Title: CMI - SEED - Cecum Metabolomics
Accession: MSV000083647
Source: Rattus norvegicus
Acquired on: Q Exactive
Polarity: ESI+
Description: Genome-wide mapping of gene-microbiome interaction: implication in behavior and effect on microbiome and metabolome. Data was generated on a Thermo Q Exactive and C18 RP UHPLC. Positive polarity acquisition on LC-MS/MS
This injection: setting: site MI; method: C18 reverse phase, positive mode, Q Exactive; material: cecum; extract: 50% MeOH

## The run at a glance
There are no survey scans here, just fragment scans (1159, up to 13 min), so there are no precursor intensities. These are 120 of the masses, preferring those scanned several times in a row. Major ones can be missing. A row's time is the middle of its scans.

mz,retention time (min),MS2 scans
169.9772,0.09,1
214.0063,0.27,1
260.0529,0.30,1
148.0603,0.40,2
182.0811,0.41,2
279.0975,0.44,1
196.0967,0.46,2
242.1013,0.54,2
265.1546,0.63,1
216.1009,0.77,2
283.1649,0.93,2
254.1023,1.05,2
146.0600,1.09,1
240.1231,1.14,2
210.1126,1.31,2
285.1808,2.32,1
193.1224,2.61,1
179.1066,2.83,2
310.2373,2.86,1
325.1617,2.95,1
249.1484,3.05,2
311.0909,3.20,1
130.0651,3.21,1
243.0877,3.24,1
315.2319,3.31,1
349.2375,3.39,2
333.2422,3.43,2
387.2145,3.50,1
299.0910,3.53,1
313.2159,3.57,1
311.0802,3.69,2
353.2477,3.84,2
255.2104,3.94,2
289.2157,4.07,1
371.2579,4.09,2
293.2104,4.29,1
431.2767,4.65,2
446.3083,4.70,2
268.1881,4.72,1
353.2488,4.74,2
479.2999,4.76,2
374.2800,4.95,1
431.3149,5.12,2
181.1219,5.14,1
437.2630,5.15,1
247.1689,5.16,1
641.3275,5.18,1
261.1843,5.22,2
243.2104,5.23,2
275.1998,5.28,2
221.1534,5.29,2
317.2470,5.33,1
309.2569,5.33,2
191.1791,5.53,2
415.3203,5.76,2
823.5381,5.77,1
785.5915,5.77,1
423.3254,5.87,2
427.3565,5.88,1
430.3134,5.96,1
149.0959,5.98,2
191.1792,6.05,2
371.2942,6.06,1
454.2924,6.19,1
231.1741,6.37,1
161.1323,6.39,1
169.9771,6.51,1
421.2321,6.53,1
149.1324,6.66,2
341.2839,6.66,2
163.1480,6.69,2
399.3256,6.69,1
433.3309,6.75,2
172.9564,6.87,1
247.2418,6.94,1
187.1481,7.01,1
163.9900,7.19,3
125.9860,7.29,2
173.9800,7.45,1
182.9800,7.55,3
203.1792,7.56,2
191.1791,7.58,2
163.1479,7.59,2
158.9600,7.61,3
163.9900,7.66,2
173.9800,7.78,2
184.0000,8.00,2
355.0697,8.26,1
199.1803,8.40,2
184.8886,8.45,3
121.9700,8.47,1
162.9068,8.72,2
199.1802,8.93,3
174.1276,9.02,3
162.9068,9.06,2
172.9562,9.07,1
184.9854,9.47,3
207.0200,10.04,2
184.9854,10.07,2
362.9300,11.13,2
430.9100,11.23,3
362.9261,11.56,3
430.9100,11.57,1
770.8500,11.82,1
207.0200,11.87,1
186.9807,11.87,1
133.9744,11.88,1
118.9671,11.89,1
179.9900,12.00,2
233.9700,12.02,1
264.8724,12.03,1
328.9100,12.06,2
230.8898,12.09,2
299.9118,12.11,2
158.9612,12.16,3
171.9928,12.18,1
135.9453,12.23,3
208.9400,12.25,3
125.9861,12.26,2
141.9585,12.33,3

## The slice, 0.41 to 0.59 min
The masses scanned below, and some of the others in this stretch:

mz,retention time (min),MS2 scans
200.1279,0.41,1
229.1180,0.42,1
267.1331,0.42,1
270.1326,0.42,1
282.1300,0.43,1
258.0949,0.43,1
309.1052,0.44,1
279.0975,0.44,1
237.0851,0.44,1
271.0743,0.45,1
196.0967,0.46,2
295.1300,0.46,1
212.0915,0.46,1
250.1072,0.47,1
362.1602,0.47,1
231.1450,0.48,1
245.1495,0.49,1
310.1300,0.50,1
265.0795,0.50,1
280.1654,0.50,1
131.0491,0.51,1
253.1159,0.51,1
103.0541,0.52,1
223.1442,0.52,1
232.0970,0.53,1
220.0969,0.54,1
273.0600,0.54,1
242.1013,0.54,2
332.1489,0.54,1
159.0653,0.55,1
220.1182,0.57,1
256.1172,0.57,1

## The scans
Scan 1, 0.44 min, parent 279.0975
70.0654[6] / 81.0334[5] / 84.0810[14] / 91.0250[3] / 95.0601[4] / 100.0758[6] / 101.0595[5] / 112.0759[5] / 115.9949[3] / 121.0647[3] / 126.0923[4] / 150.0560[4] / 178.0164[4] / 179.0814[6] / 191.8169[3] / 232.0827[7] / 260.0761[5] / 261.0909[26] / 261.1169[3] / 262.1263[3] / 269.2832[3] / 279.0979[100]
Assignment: Mass differences fit C5H7NO3 to 150.0560. Small ions: 121.0647 C8H9O+, 112.0759 C6H10NO+, 101.0595 C5H9O2+, 100.0758 C5H10NO+, 95.0601 C5H7N2+, 84.0810 C5H10N+, 81.0334 C5H5O+, 70.0654 C4H8N+.

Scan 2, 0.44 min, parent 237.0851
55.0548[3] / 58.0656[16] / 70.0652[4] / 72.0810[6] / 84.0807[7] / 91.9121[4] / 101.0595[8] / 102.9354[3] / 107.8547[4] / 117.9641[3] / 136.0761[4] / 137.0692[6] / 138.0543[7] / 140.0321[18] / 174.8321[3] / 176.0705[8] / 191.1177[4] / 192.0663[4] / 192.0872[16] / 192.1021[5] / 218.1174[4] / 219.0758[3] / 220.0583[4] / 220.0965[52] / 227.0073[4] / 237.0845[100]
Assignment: Best ion formula, uncertain: C9H14N2NaO4+. Class: Carboxylic acids and derivatives.
Peak assignments:
  m/z 55.0548 C4H7+
  m/z 58.0656 C3H8N+
  m/z 70.0652 C4H8N+
  m/z 72.0810 C4H10N+
  m/z 84.0807 C5H10N+
  m/z 101.0595 C5H9O2+
  m/z 136.0761 C8H10NO+
  m/z 137.0692 C5H10N2NaO+
  m/z 138.0543 C7H8NO2+
  m/z 140.0321 C4H7NNaO3+
  m/z 220.0583 C9H11NNaO4+
  m/z 237.0845 C9H14N2NaO4+ (precursor)

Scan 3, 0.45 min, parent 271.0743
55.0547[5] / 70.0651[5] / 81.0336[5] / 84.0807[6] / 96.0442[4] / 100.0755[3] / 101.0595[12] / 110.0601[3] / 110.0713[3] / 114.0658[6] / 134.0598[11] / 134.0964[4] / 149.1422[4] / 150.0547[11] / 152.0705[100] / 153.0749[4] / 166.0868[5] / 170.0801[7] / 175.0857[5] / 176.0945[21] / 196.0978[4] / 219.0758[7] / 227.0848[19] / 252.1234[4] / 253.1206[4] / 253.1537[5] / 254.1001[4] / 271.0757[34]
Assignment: Best ion formula, uncertain: C11H15N2O4S+.
Peak assignments:
  m/z 55.0547 C4H7+
  m/z 70.0651 C4H8N+
  m/z 81.0336 C5H5O+
  m/z 84.0807 C5H10N+
  m/z 96.0442 C5H6NO+
  m/z 101.0595 C5H9O2+
  m/z 134.0598 C8H8NO+
  m/z 134.0964 C9H12N+
  m/z 150.0547 C8H8NO2+
  m/z 152.0705 C8H10NO2+
  m/z 166.0868 C9H12NO2+
  m/z 170.0801 C8H12NO3+
  m/z 175.0857 C10H11N2O+
  m/z 176.0945 C10H12N2O+•
  m/z 219.0758 C11H11N2O3+
  m/z 227.0848 C10H15N2O2S+
  m/z 271.0757 C11H15N2O4S+ (precursor)
Ranked candidates for C11H14N2O4S [M+H]+:
  Cc1ncc(CO)c(C2NC(C(=O)O)CS2)c1O: 0.33
  none of these: 0.67

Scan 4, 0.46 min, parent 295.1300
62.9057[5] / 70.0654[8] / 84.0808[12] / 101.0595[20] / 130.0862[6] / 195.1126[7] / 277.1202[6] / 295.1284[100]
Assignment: Mass differences fit H2O to 277.1202. Small ions: 130.0862 C6H12NO2+, 101.0595 C5H9O2+, 84.0808 C5H10N+, 70.0654 C4H8N+.

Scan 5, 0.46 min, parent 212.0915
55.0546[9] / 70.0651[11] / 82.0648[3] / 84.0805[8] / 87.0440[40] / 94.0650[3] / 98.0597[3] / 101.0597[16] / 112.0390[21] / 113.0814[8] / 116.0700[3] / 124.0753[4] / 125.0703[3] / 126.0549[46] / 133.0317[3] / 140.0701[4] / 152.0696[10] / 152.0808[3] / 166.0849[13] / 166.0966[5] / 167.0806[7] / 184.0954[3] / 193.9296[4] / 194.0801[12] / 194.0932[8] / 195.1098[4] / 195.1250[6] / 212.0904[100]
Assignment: Likely formula C10H13NO4 ([M+H]+, ion C10H14NO4+).
Peak assignments:
  m/z 55.0546 C4H7+
  m/z 70.0651 C4H8N+
  m/z 82.0648 C5H8N+
  m/z 84.0805 C5H10N+
  m/z 87.0440 C4H7O2+
  m/z 94.0650 C6H8N+
  m/z 98.0597 C5H8NO+
  m/z 101.0597 C5H9O2+
  m/z 112.0390 C5H6NO2+
  m/z 116.0700 C5H10NO2+
  m/z 124.0753 C7H10NO+
  m/z 126.0549 C6H8NO2+
  m/z 140.0701 C7H10NO2+
  m/z 152.0696 C8H10NO2+
  m/z 194.0801 C10H12NO3+
  m/z 212.0904 C10H14NO4+ (precursor)

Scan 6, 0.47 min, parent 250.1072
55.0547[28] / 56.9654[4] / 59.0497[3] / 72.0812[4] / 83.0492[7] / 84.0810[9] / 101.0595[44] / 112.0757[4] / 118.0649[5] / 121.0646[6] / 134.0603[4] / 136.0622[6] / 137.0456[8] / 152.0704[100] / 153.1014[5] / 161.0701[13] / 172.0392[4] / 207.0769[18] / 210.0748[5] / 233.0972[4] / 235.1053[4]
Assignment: Best ion formula, uncertain: C13H16NO4+. Another ion of the same compound would help confirm this.
Peak assignments:
  m/z 55.0547 C4H7+
  m/z 83.0492 C5H7O+
  m/z 84.0810 C5H10N+
  m/z 101.0595 C5H9O2+
  m/z 112.0757 C6H10NO+
  m/z 118.0649 C8H8N+
  m/z 121.0646 C8H9O+
  m/z 134.0603 C8H8NO+
  m/z 152.0704 C8H10NO2+
  m/z 172.0392 C10H6NO2+

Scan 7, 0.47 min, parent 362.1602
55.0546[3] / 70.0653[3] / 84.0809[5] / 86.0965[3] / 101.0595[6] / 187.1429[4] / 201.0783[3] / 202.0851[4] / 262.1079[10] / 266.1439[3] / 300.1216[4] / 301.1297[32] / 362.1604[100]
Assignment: Tentative formulas, best first: C19H24NO6+ 0.61. Under C19H24NO6+: fragments: 262.1079 C14H16NO4+, 202.0851 C12H12NO2+, 101.0595 C5H9O2+, 55.0546 C4H7+.

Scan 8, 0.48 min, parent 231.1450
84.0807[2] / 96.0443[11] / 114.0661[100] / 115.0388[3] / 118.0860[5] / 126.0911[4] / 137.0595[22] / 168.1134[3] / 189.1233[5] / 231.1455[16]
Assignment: Likely formula C9H18N4O3 ([M+H]+, ion C9H19N4O3+). Class: Carboxylic acids and derivatives.
Peak assignments:
  m/z 96.0443 C5H6NO+
  m/z 114.0661 C4H8N3O+
  m/z 118.0860 C5H12NO2+
  m/z 189.1233 C8H17N2O3+
  m/z 231.1455 C9H19N4O3+ (precursor)
Ranked candidates for C9H18N4O3 [M+H]+:
  CC(C)C(NC(=O)CN(C)C(=N)N)C(=O)O: 0.39
  CC(NC(=N)N)C(=O)NC(C(=O)O)C(C)C (in silico): 0.07
  none of these: 0.54

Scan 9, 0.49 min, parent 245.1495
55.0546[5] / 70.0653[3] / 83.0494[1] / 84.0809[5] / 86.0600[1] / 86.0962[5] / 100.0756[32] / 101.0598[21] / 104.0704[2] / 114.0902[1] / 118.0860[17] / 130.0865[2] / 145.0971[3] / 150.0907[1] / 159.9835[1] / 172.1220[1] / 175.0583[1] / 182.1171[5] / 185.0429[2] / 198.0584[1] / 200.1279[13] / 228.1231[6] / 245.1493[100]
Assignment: Composition C11H21N2O4+; not identified further. Class: Carboxylic acids and derivatives.
Peak assignments:
  m/z 55.0546 C4H7+
  m/z 70.0653 C4H8N+
  m/z 83.0494 C5H7O+
  m/z 84.0809 C5H10N+
  m/z 86.0600 C4H8NO+
  m/z 86.0962 C5H12N+
  m/z 100.0756 C5H10NO+
  m/z 101.0598 C5H9O2+
  m/z 104.0704 C4H10NO2+
  m/z 118.0860 C5H12NO2+
  m/z 130.0865 C6H12NO2+
  m/z 145.0971 C6H13N2O2+
  m/z 150.0907 C9H12NO+
  m/z 182.1171 C10H16NO2+
  m/z 200.1279 C10H18NO3+
  m/z 228.1231 C11H18NO4+
  m/z 245.1493 C11H21N2O4+ (precursor)

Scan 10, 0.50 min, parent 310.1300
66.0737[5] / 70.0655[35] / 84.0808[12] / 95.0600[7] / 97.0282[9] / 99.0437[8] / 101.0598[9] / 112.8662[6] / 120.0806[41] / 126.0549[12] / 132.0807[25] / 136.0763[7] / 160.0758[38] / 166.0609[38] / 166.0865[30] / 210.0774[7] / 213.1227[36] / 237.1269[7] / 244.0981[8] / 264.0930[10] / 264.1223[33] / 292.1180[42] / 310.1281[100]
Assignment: Small ions: 166.0865 C9H12NO2+, 132.0807 C9H10N+, 126.0549 C6H8NO2+, 120.0806 C8H10N+, 101.0598 C5H9O2+, 99.0437 C5H7O2+, 97.0282 C5H5O2+, 95.0600 C5H7N2+, 84.0808 C5H10N+, 70.0655 C4H8N+. Tentative formulas, best first: C16H16N5O2+ 0.18.

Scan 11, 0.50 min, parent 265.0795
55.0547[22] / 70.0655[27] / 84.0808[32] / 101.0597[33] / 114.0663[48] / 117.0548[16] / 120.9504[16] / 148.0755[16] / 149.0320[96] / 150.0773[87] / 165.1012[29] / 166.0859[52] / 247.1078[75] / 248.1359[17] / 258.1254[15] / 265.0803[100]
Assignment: Likely Thymidine, Cc1cn(C2CC(O)C(CO)O2)c(=O)[nH]c1=O (C10H14N2O5, [M+Na]+). Class: Pyrimidine nucleosides.
Peak assignments:
  m/z 55.0547 C4H7+
  m/z 70.0655 C4H8N+
  m/z 84.0808 C5H10N+
  m/z 101.0597 C5H9O2+
  m/z 117.0548 C5H9O3+
  m/z 148.0755 C9H10NO+
  m/z 149.0320 C5H6N2NaO2+
  m/z 166.0859 C9H12NO2+
  m/z 265.0803 C10H14N2NaO5+ (precursor)
Ranked candidates for C10H14N2O5 [M+Na]+:
  Thymidine, Cc1cn(C2CC(O)C(CO)O2)c(=O)[nH]c1=O: 0.82
  none of these: 0.18

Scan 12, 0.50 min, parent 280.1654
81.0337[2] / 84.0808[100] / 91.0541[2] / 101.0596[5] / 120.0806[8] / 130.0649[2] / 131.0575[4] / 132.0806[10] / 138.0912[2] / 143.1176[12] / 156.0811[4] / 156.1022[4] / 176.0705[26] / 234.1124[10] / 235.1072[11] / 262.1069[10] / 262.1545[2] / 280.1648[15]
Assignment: Composition C14H22N3O3+; not identified further.
Peak assignments:
  m/z 84.0808 C5H10N+
  m/z 101.0596 C5H9O2+
  m/z 120.0806 C8H10N+
  m/z 132.0806 C9H10N+
  m/z 143.1176 C7H15N2O+
  m/z 156.0811 C11H10N+
  m/z 156.1022 C8H14NO2+
  m/z 176.0705 C10H10NO2+
  m/z 234.1124 C13H16NO3+
  m/z 235.1072 C12H15N2O3+
  m/z 280.1648 C14H22N3O3+ (precursor)

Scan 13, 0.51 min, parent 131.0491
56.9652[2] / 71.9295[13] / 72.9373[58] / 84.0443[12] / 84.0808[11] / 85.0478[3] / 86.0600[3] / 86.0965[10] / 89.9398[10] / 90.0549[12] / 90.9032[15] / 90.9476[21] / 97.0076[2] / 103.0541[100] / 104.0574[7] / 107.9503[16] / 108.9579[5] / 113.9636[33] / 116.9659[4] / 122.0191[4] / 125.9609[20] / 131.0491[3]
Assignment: Mass differences fit CO to 103.0541. Small ions: 103.0541 C8H7+, 84.0808 C5H10N+.

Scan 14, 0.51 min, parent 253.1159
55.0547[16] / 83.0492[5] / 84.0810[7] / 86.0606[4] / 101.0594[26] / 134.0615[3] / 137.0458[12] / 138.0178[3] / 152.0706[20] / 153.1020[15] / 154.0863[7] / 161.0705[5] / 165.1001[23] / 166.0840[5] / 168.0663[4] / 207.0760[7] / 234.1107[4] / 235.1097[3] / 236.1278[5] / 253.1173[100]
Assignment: Small ions: 154.0863 C8H12NO2+, 153.1020 C8H13N2O+, 101.0594 C5H9O2+, 86.0606 C4H8NO+, 84.0810 C5H10N+, 83.0492 C5H7O+, 55.0547 C4H7+. Tentative formulas, best first: C10H18N2NaO4+ 0.09.

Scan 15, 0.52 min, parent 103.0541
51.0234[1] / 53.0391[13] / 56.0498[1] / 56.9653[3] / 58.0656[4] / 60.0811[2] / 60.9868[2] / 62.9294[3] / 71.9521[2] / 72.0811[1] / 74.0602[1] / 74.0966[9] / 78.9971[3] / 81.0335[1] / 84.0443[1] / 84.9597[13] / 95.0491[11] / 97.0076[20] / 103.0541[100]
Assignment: Composition C8H7+; not identified further. A better scan would help confirm this.

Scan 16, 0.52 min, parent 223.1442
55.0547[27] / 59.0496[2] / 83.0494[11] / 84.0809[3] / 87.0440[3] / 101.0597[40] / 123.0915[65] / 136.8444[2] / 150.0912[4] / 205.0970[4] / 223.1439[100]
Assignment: Best ion formula, uncertain: C12H19N2O2+.
Peak assignments:
  m/z 55.0547 C4H7+
  m/z 83.0494 C5H7O+
  m/z 84.0809 C5H10N+
  m/z 87.0440 C4H7O2+
  m/z 101.0597 C5H9O2+
  m/z 123.0915 C7H11N2+
  m/z 150.0912 C9H12NO+
  m/z 223.1439 C12H19N2O2+ (precursor)

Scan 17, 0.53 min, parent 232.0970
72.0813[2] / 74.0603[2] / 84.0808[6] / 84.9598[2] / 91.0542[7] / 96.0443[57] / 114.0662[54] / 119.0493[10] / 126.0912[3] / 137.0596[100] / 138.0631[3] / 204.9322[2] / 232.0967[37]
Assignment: Best ion formula, uncertain: C13H14NO3+.
Peak assignments:
  m/z 84.0808 C5H10N+
  m/z 91.0542 C7H7+
  m/z 96.0443 C5H6NO+
  m/z 119.0493 C8H7O+
  m/z 137.0596 C8H9O2+
  m/z 232.0967 C13H14NO3+ (precursor)
Ranked candidates for C13H14NO3 [M]+:
  Oc1ccc[n+](CCc2ccc(O)c(O)c2)c1 (in silico): 0.18
  none of these: 0.82

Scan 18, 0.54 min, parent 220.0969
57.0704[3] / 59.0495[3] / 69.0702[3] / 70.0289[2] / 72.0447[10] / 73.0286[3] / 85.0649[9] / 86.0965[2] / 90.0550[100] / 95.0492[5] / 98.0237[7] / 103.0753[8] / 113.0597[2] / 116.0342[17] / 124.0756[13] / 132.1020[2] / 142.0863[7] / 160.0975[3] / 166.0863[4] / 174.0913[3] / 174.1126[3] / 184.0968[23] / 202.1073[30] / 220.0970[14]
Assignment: Best ion formula, uncertain: C12H14NO3+.
Peak assignments:
  m/z 72.0447 C3H6NO+
  m/z 85.0649 C5H9O+
  m/z 90.0550 C3H8NO2+
  m/z 95.0492 C6H7O+
  m/z 98.0237 C4H4NO2+
  m/z 116.0342 C4H6NO3+
  m/z 124.0756 C7H10NO+
  m/z 220.0970 C12H14NO3+ (precursor)

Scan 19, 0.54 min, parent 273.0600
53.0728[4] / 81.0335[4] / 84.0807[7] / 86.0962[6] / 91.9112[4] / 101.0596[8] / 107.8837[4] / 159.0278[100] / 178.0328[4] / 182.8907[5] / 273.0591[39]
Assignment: Likely formula C10H10N4O4 ([M+Na]+, ion C10H10N4NaO4+).
Peak assignments:
  m/z 81.0335 C5H5O+
  m/z 159.0278 C5H4N4NaO+
  m/z 273.0591 C10H10N4NaO4+ (precursor)
Ranked candidates for C10H10N4O4 [M+Na]+:
  O=c1[nH]cnc2c1ncn2C1OC(CO)C2OC21: 0.09
  O=c1[nH]cnc2c1ncn2C1OC(CO)=CC1O: 0.03
  none of these: 0.88

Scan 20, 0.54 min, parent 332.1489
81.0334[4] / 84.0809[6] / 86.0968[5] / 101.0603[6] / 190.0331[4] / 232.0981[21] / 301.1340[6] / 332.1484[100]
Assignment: Composition C18H22NO5+; not identified further.

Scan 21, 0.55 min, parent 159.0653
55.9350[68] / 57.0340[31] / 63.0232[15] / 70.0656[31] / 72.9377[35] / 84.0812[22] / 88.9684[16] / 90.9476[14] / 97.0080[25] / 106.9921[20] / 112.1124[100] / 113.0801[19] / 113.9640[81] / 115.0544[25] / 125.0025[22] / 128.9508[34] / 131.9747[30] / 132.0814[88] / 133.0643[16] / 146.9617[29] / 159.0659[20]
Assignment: Small ions: 57.0340 C3H5O+.

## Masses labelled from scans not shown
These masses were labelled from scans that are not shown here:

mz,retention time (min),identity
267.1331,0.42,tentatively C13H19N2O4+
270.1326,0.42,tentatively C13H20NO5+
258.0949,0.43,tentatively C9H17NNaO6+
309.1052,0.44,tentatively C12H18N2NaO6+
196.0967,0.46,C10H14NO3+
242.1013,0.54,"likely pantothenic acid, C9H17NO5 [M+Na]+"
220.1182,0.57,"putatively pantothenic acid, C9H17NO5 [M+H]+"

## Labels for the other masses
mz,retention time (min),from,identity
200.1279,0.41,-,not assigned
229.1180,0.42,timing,probably [M+NH4]+ of the molecule that gives 212.0915 (C10H13NO4)
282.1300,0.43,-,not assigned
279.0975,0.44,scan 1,not assigned
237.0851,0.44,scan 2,tentatively C9H14N2NaO4+
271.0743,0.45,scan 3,tentatively C11H15N2O4S+
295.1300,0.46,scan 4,not assigned
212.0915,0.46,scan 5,probably C10H13NO4 [M+H]+
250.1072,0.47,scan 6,tentatively C13H16NO4+
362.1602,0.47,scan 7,not assigned
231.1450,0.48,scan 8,probably C9H18N4O3 [M+H]+
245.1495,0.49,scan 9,C11H21N2O4+
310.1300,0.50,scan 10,not assigned
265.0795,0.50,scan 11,"likely Thymidine, C10H14N2O5 [M+Na]+"
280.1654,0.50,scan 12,C14H22N3O3+
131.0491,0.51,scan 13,not assigned
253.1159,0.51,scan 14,not assigned
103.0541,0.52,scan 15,probably C8H7+
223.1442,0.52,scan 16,tentatively C12H19N2O2+
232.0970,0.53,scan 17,tentatively C13H14NO3+
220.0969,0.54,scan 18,tentatively C12H14NO3+
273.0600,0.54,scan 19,probably C10H10N4O4 [M+Na]+
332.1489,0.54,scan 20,probably C18H22NO5+
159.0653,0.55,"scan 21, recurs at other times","not assigned (perhaps background, or a peak's tail)"
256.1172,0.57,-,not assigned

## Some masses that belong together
- At 0.46 min, 2 masses probably come from one molecule, C10H13NO4: 212.0915 [M+H]+ and 229.1180 [M+NH4]+.